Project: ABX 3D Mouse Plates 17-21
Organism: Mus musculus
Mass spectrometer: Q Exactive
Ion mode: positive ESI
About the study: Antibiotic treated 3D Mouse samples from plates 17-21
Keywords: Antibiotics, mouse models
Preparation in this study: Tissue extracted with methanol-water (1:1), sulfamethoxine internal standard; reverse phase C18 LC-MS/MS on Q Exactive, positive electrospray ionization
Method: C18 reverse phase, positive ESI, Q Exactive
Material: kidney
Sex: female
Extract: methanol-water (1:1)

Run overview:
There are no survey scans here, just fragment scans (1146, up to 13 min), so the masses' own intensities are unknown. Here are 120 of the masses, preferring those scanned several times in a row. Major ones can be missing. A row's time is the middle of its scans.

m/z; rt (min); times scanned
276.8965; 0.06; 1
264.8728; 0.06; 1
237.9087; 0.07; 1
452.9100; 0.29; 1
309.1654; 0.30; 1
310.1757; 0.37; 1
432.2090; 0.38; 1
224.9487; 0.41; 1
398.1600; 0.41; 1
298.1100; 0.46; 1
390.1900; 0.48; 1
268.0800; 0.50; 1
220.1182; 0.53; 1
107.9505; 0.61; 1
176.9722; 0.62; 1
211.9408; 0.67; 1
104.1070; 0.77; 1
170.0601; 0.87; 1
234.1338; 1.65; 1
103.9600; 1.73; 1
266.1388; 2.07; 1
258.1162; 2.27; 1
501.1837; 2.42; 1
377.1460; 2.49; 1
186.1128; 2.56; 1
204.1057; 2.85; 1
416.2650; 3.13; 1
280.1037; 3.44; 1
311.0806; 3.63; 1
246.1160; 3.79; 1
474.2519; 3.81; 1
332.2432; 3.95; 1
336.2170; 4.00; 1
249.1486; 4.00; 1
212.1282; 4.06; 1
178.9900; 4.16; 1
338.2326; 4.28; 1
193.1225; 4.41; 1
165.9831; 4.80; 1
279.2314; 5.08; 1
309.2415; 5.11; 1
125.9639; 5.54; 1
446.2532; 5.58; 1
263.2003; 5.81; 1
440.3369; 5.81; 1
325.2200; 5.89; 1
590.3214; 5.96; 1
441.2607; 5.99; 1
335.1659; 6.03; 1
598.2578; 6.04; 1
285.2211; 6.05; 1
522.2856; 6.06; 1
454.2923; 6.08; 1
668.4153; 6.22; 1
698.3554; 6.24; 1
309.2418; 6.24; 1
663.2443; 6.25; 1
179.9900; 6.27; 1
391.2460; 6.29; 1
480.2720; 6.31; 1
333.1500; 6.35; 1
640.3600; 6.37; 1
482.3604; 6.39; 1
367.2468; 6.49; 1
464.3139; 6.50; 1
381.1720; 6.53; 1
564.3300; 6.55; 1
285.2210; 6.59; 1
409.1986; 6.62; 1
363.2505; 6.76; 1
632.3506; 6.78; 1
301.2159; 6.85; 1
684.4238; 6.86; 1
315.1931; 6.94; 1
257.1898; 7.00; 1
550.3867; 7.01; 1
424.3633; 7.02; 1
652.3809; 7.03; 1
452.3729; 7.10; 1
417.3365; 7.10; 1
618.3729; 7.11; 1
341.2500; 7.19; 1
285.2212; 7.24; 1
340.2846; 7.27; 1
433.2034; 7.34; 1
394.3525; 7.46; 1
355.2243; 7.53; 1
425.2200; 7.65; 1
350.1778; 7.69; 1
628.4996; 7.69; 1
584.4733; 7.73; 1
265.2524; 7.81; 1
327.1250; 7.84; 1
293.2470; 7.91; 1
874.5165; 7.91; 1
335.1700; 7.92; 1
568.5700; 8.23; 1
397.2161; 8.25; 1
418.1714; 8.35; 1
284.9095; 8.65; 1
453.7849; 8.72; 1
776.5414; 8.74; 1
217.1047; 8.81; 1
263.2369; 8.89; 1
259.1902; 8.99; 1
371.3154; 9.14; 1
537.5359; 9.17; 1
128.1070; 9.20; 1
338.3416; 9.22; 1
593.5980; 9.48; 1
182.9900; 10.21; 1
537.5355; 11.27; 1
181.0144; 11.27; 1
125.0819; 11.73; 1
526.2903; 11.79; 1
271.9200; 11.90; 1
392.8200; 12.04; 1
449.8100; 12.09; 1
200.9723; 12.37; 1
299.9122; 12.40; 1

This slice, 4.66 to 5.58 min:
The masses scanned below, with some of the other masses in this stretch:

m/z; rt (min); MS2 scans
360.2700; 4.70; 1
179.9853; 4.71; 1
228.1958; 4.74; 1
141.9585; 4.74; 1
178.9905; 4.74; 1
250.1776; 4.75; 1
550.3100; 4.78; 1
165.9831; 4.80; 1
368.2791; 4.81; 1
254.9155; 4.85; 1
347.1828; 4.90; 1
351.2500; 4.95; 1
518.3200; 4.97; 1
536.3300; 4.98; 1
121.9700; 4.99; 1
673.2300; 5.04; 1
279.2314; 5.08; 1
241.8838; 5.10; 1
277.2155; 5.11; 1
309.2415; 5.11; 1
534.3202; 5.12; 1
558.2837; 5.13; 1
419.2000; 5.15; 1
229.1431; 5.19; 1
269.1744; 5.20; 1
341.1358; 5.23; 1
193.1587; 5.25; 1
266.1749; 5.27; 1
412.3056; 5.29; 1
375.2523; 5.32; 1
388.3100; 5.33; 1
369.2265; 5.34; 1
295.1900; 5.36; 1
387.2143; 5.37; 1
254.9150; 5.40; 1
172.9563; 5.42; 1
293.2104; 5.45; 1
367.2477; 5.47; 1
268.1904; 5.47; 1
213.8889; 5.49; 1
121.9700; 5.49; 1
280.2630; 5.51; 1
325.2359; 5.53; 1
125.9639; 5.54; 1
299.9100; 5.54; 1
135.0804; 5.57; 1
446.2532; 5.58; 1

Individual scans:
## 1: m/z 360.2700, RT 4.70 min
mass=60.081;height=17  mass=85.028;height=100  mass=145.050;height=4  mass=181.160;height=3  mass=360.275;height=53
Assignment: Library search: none. No confident formula. Small ions: 85.028 C4H5O2+, 60.081 C3H10N+. Often a marker: 85.028 (the acylcarnitine marker); isomers are possible.

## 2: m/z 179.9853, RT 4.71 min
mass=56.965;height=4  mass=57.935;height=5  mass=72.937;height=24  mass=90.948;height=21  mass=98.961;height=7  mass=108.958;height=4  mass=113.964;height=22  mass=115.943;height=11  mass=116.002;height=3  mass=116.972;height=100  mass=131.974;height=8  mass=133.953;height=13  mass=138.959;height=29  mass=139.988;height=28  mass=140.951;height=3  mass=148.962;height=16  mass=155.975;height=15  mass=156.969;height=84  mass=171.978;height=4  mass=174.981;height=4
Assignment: Reads as iron adduct ion (FeC5H6N3O+). (p = 0.97)

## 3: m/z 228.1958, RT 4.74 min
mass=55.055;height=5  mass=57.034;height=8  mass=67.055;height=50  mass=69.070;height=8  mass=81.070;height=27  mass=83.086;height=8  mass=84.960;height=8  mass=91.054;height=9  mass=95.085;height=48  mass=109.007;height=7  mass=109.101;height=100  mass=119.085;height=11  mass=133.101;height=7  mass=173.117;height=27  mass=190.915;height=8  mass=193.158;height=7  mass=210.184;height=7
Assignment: Ion formula C13H26NO2+; adduct and structure open. (p = 1.00).
Peak assignments: m/z 55.055 C4H7+ loss of C9H19NO2; m/z 57.034 C3H5O+ loss of C10H21NO; m/z 67.055 C5H7+ loss of C8H19NO2; m/z 69.070 C5H9+ loss of C8H17NO2; m/z 81.070 C6H9+ loss of C7H17NO2; m/z 83.086 C6H11+ loss of C7H15NO2; m/z 91.054 C7H7+; m/z 95.085 C7H11+ loss of C6H15NO2; m/z 109.101 C8H13+ loss of C5H13NO2; m/z 119.085 C9H11+; m/z 133.101 C10H13+; m/z 193.158 C13H21O+ loss of H2O + NH3

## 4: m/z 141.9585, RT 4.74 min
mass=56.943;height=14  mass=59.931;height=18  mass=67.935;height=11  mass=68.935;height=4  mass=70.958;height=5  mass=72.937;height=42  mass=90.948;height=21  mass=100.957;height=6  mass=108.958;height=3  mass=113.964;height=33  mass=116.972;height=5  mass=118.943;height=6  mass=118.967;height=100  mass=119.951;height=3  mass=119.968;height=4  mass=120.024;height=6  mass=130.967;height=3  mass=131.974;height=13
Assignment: Likely inorganic or metal-containing ion. (p = 0.80)

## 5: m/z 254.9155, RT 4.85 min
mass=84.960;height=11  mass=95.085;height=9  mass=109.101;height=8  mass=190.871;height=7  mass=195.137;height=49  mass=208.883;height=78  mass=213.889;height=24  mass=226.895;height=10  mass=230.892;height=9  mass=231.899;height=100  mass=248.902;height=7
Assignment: Likely inorganic or metal-containing ion. (p = 0.80)

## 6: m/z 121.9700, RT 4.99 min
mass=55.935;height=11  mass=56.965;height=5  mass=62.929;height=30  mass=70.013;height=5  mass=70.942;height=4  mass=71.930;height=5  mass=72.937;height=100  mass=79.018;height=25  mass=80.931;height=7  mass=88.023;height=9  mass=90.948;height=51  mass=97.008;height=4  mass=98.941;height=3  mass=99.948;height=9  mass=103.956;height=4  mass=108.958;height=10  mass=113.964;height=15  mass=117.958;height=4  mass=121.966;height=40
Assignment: Likely inorganic or metal-containing ion. (p = 0.80)

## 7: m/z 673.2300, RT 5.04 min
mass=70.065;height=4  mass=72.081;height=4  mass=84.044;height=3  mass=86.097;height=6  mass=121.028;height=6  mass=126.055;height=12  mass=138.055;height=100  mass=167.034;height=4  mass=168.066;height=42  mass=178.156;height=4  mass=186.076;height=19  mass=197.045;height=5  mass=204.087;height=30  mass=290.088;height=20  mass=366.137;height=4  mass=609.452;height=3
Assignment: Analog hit: 6'-SLN | CC(=O)NC1C(O)OC(CO)C(OC2OC(COC3(C(=O)O)CC(O)C(NC(C)=O)C(C(O)C(O)CO)O3)C(O)C(O)C2O)C1O | [M+H-H2O]+ | delta +15.9949 | +O. Ion formula C25H41N2O19+. Likely change: an extra oxygen (hydroxylated or oxidized form).
Peak assignments: m/z 84.044 C4H6NO+; m/z 121.028 C7H5O2+; m/z 126.055 C6H8NO2+; m/z 138.055 C7H8NO2+; m/z 167.034 C8H7O4+; m/z 168.066 C8H10NO3+; m/z 186.076 C8H12NO4+; m/z 197.045 C9H9O5+; m/z 204.087 C8H14NO5+; m/z 290.088 C11H16NO8+

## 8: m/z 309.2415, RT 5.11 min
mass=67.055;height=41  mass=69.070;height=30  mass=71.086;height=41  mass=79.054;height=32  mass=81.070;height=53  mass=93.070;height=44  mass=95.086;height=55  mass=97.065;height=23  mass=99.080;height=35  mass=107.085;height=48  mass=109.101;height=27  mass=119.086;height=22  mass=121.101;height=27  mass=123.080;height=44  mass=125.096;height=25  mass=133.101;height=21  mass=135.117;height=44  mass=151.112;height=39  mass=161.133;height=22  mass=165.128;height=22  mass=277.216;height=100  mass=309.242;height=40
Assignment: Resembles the [M+H]+ spectrum of FA 18:3;O (m/z 295.2268); the precursor differs by +CH2. Formula C19H32O3, [M+H]+. Reads as one more CH2 (methylated form or homolog). The link is tentative.
Peak assignments: m/z 67.055 C5H7+; m/z 69.070 C5H9+; m/z 71.086 C5H11+; m/z 79.054 C6H7+; m/z 81.070 C6H9+; m/z 93.070 C7H9+; m/z 95.086 C7H11+; m/z 97.065 C6H9O+; m/z 99.080 C6H11O+; m/z 107.085 C8H11+; m/z 109.101 C8H13+; m/z 119.086 C9H11+ loss of C10H22O3; m/z 121.101 C9H13+ loss of C10H20O3; m/z 123.080 C8H11O+ loss of C11H22O2; m/z 125.096 C8H13O+ loss of C11H20O2; m/z 133.101 C10H13+ loss of C9H20O3; m/z 135.117 C10H15+ loss of C9H18O3; m/z 151.112 C10H15O+ loss of C9H18O2; m/z 161.133 C12H17+ loss of C7H16O3; m/z 165.128 C11H17O+ loss of C8H16O2; m/z 277.216 C18H29O2+ loss of CH4O; m/z 309.242 C19H33O3+ precursor

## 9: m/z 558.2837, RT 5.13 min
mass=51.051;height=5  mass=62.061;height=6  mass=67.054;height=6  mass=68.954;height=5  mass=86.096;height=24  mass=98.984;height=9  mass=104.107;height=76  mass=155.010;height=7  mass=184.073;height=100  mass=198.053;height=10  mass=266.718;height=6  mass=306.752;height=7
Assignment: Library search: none. Candidate ion formulas, none certain: C27H45NO9P+ 0.52. Top candidate: [M+H]+ of C27H44NO9P. Under C27H45NO9P+: assigned product ions: 198.053 C5H13NO5P+, 184.073 C5H15NO4P+, 155.010 C3H8O5P+, 104.107 C5H14NO+, 98.984 H4O4P+, 86.096 C5H12N+, 67.054 C5H7+, 62.061 C2H8NO+.

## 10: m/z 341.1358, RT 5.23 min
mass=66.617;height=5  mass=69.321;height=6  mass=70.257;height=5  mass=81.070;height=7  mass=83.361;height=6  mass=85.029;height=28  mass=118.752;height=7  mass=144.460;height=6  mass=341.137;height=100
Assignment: Ion C18H22NaO5+, likely [M+Na]+ of C18H22O5; structure open. This ion alone may not settle the call. (p = 0.71).
Peak assignments: m/z 81.070 C6H9+; m/z 85.029 C4H5O2+; m/z 341.137 C18H22NaO5+ precursor

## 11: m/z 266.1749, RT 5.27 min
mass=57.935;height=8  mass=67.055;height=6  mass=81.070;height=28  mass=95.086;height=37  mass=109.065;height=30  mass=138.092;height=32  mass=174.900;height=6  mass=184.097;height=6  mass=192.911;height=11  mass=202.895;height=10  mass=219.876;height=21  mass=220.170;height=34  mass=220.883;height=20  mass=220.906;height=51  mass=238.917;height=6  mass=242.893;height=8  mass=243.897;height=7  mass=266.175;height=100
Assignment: Ion formula C15H24NO3+; adduct and structure open. A better scan would help confirm this. (p = 0.97).
Peak assignments: m/z 67.055 C5H7+ loss of C10H17NO3; m/z 81.070 C6H9+ loss of C9H15NO3; m/z 95.086 C7H11+ loss of C8H13NO3; m/z 109.065 C7H9O+ loss of C8H15NO2; m/z 138.092 C8H12NO+ loss of C7H12O2; m/z 184.097 C9H14NO3+ loss of C6H10; m/z 220.170 C14H22NO+ loss of CH2O2; m/z 266.175 C15H24NO3+ precursor

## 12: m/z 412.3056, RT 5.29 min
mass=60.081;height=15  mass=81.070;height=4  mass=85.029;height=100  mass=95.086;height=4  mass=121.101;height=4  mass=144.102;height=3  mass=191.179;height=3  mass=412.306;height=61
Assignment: acylcarnitine; CAR 16:2;O; C23H41NO5; [M+H]+. Only the carbons, unsaturation and extra oxygens of the chain are known.
Peak assignments: m/z 60.081 C3H10N+; m/z 81.070 C6H9+; m/z 85.029 C4H5O2+; m/z 95.086 C7H11+; m/z 412.306 C23H42NO5+ precursor

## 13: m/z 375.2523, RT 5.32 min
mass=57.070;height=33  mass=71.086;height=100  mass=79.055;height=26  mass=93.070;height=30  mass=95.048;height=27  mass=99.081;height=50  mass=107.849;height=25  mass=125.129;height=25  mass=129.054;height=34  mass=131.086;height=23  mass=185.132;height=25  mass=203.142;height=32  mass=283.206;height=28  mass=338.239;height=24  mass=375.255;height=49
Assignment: Best ion formula, uncertain: C23H35O4+. (p = 0.76).
Peak assignments: m/z 57.070 C4H9+; m/z 71.086 C5H11+; m/z 79.055 C6H7+; m/z 93.070 C7H9+; m/z 95.048 C6H7O+; m/z 99.081 C6H11O+; m/z 129.054 C6H9O3+; m/z 131.086 C10H11+; m/z 185.132 C14H17+ loss of C9H18O4; m/z 283.206 C20H27O+ loss of C3H8O3; m/z 375.255 C23H35O4+ precursor

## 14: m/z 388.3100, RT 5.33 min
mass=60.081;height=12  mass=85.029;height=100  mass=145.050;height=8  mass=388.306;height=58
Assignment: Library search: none. No confident formula. Small ions: 145.050 C6H9O4+, 85.029 C4H5O2+, 60.081 C3H10N+. Often a marker: 85.029 (the acylcarnitine marker); isomers are possible.

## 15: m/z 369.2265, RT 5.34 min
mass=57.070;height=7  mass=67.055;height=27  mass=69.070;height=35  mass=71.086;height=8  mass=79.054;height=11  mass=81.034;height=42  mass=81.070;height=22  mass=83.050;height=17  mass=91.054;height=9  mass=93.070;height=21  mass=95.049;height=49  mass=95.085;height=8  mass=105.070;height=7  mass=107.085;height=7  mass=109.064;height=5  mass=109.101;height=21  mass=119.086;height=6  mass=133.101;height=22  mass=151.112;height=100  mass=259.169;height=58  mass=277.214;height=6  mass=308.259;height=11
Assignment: Ion C20H33O6+, likely [M+H]+ of C20H32O6; structure open. (p = 0.76).
Peak assignments: m/z 57.070 C4H9+; m/z 67.055 C5H7+; m/z 69.070 C5H9+; m/z 71.086 C5H11+; m/z 79.054 C6H7+; m/z 81.034 C5H5O+; m/z 81.070 C6H9+; m/z 83.050 C5H7O+; m/z 91.054 C7H7+; m/z 93.070 C7H9+; m/z 95.049 C6H7O+; m/z 95.085 C7H11+; m/z 105.070 C8H9+; m/z 107.085 C8H11+; m/z 109.064 C7H9O+; m/z 109.101 C8H13+; m/z 119.086 C9H11+; m/z 133.101 C10H13+; m/z 151.112 C10H15O+; m/z 259.169 C17H23O2+

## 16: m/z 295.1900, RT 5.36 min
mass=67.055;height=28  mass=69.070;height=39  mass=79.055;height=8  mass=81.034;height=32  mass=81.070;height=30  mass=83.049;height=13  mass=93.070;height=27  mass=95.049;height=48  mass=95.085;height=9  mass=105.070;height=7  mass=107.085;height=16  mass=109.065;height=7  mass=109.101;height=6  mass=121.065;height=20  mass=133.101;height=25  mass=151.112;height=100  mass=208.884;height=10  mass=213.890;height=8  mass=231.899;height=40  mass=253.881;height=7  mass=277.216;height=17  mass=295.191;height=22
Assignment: Ion formula C17H27O4+; adduct and structure open. (p = 0.99).
Peak assignments: m/z 67.055 C5H7+; m/z 69.070 C5H9+; m/z 79.055 C6H7+; m/z 81.034 C5H5O+; m/z 81.070 C6H9+; m/z 83.049 C5H7O+; m/z 93.070 C7H9+; m/z 95.049 C6H7O+; m/z 95.085 C7H11+; m/z 105.070 C8H9+ loss of C9H18O4; m/z 107.085 C8H11+ loss of C9H16O4; m/z 109.065 C7H9O+ loss of C10H18O3; m/z 109.101 C8H13+ loss of C9H14O4; m/z 121.065 C8H9O+ loss of C9H18O3; m/z 133.101 C10H13+ loss of C7H14O4; m/z 151.112 C10H15O+ loss of C7H12O3; m/z 295.191 C17H27O4+ precursor

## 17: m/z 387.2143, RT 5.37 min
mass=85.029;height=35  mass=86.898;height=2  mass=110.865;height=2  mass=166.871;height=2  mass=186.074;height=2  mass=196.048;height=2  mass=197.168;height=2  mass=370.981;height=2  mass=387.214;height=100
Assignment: Ion C21H32NaO5+, likely [M+Na]+ of C21H32O5; structure open. (p = 0.70).
Peak assignments: m/z 85.029 C4H5O2+; m/z 387.214 C21H32NaO5+ precursor

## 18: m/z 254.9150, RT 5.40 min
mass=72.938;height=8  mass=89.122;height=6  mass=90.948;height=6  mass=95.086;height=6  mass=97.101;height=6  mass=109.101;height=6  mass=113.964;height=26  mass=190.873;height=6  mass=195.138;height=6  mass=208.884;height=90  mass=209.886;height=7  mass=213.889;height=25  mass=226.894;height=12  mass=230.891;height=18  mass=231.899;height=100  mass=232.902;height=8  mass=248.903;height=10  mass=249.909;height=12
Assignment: Likely inorganic or metal-containing ion. (p = 0.80)

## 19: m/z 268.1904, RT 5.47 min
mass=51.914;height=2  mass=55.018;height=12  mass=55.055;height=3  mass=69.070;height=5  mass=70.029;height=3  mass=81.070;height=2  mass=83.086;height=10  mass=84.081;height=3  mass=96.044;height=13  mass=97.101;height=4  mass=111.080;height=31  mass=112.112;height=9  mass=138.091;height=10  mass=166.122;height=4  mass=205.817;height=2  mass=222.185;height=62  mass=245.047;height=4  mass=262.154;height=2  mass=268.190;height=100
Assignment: Ion C15H26NO3+, likely [M+H]+ of C15H25NO3; structure open. (p = 0.85).
Peak assignments: m/z 55.018 C3H3O+; m/z 55.055 C4H7+; m/z 69.070 C5H9+ loss of C10H17NO3; m/z 70.029 C3H4NO+ loss of C12H22O2; m/z 81.070 C6H9+ loss of C9H17NO3; m/z 83.086 C6H11+ loss of C9H15NO3; m/z 84.081 C5H10N+ loss of C10H16O3; m/z 96.044 C5H6NO+ loss of C10H20O2; m/z 97.101 C7H13+ loss of C8H13NO3; m/z 111.080 C7H11O+ loss of C8H15NO2; m/z 112.112 C7H14N+ loss of C8H12O3; m/z 138.091 C8H12NO+ loss of C7H14O2; m/z 166.122 C10H16NO+ loss of C5H10O2; m/z 222.185 C14H24NO+ loss of CH2O2; m/z 268.190 C15H26NO3+ precursor

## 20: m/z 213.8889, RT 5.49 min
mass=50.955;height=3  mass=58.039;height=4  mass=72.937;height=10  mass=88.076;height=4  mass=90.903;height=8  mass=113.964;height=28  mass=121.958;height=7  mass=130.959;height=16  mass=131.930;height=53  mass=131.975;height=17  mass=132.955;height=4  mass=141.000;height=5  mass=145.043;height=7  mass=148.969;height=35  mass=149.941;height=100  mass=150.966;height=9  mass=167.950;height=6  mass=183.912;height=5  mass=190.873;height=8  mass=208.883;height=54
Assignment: Likely inorganic or metal-containing ion. (p = 0.80)

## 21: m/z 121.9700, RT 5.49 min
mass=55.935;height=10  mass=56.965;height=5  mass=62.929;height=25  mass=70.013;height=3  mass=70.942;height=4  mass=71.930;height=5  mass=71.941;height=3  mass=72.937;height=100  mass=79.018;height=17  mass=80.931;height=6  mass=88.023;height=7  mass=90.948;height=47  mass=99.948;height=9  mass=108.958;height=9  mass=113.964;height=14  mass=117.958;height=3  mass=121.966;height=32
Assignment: Likely inorganic or metal-containing ion. (p = 0.80)

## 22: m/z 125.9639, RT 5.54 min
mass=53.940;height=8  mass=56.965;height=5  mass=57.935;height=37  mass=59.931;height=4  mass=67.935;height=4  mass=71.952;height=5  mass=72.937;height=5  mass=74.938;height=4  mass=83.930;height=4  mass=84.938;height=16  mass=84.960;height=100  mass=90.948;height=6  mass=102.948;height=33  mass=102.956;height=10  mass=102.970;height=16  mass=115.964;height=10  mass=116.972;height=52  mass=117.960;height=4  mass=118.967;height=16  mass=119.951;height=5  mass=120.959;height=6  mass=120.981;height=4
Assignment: Likely inorganic or metal-containing ion. (p = 0.80)

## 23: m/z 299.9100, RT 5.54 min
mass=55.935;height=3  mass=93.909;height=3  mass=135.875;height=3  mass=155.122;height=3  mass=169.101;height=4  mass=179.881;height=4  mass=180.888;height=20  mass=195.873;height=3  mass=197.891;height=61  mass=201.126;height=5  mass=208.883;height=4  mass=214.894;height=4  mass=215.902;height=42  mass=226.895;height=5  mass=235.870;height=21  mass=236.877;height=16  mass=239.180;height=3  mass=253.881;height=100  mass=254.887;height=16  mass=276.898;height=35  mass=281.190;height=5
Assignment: Likely inorganic or metal-containing ion. (p = 0.80)

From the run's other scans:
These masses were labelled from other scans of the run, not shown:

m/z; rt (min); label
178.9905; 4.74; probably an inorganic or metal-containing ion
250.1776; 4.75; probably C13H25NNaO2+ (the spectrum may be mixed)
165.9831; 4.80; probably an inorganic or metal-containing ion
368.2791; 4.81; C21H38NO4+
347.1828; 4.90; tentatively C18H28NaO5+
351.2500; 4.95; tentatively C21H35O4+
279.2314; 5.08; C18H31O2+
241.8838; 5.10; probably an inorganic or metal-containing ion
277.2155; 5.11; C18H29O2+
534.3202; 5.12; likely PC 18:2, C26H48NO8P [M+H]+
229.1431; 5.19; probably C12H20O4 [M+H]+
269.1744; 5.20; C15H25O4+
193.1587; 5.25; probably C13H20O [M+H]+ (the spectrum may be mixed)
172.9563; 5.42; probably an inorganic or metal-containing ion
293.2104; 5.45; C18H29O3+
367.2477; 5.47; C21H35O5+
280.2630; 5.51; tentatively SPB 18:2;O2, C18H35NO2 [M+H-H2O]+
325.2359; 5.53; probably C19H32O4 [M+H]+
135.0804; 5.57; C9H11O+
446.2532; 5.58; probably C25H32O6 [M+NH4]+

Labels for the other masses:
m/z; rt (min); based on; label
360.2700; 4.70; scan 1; not assigned
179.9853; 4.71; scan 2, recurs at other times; probably an iron adduct ion (perhaps background, or a peak's tail)
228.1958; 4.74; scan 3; C13H26NO2+
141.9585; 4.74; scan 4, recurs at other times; probably an inorganic or metal-containing ion (perhaps background, or a peak's tail)
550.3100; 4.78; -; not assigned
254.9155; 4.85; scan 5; probably an inorganic or metal-containing ion
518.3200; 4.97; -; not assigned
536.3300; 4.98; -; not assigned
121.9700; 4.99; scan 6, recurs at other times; probably an inorganic or metal-containing ion (perhaps background, or a peak's tail)
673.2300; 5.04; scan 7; C25H41N2O19+
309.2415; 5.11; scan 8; probably C19H32O3 [M+H]+
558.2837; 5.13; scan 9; not assigned
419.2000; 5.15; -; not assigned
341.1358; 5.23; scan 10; probably C18H22O5 [M+Na]+
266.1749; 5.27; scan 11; probably C15H24NO3+
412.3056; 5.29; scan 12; CAR 16:2;O, C23H41NO5 [M+H]+
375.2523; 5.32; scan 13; tentatively C23H35O4+
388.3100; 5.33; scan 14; not assigned
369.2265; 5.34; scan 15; probably C20H32O6 [M+H]+
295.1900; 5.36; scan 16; C17H27O4+
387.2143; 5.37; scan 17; probably C21H32O5 [M+Na]+
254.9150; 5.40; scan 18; probably an inorganic or metal-containing ion
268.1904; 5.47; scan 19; probably C15H25NO3 [M+H]+
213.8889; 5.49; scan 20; probably an inorganic or metal-containing ion
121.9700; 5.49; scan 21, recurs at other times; probably an inorganic or metal-containing ion (perhaps background, or a peak's tail)
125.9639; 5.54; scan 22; probably an inorganic or metal-containing ion
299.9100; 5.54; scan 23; probably an inorganic or metal-containing ion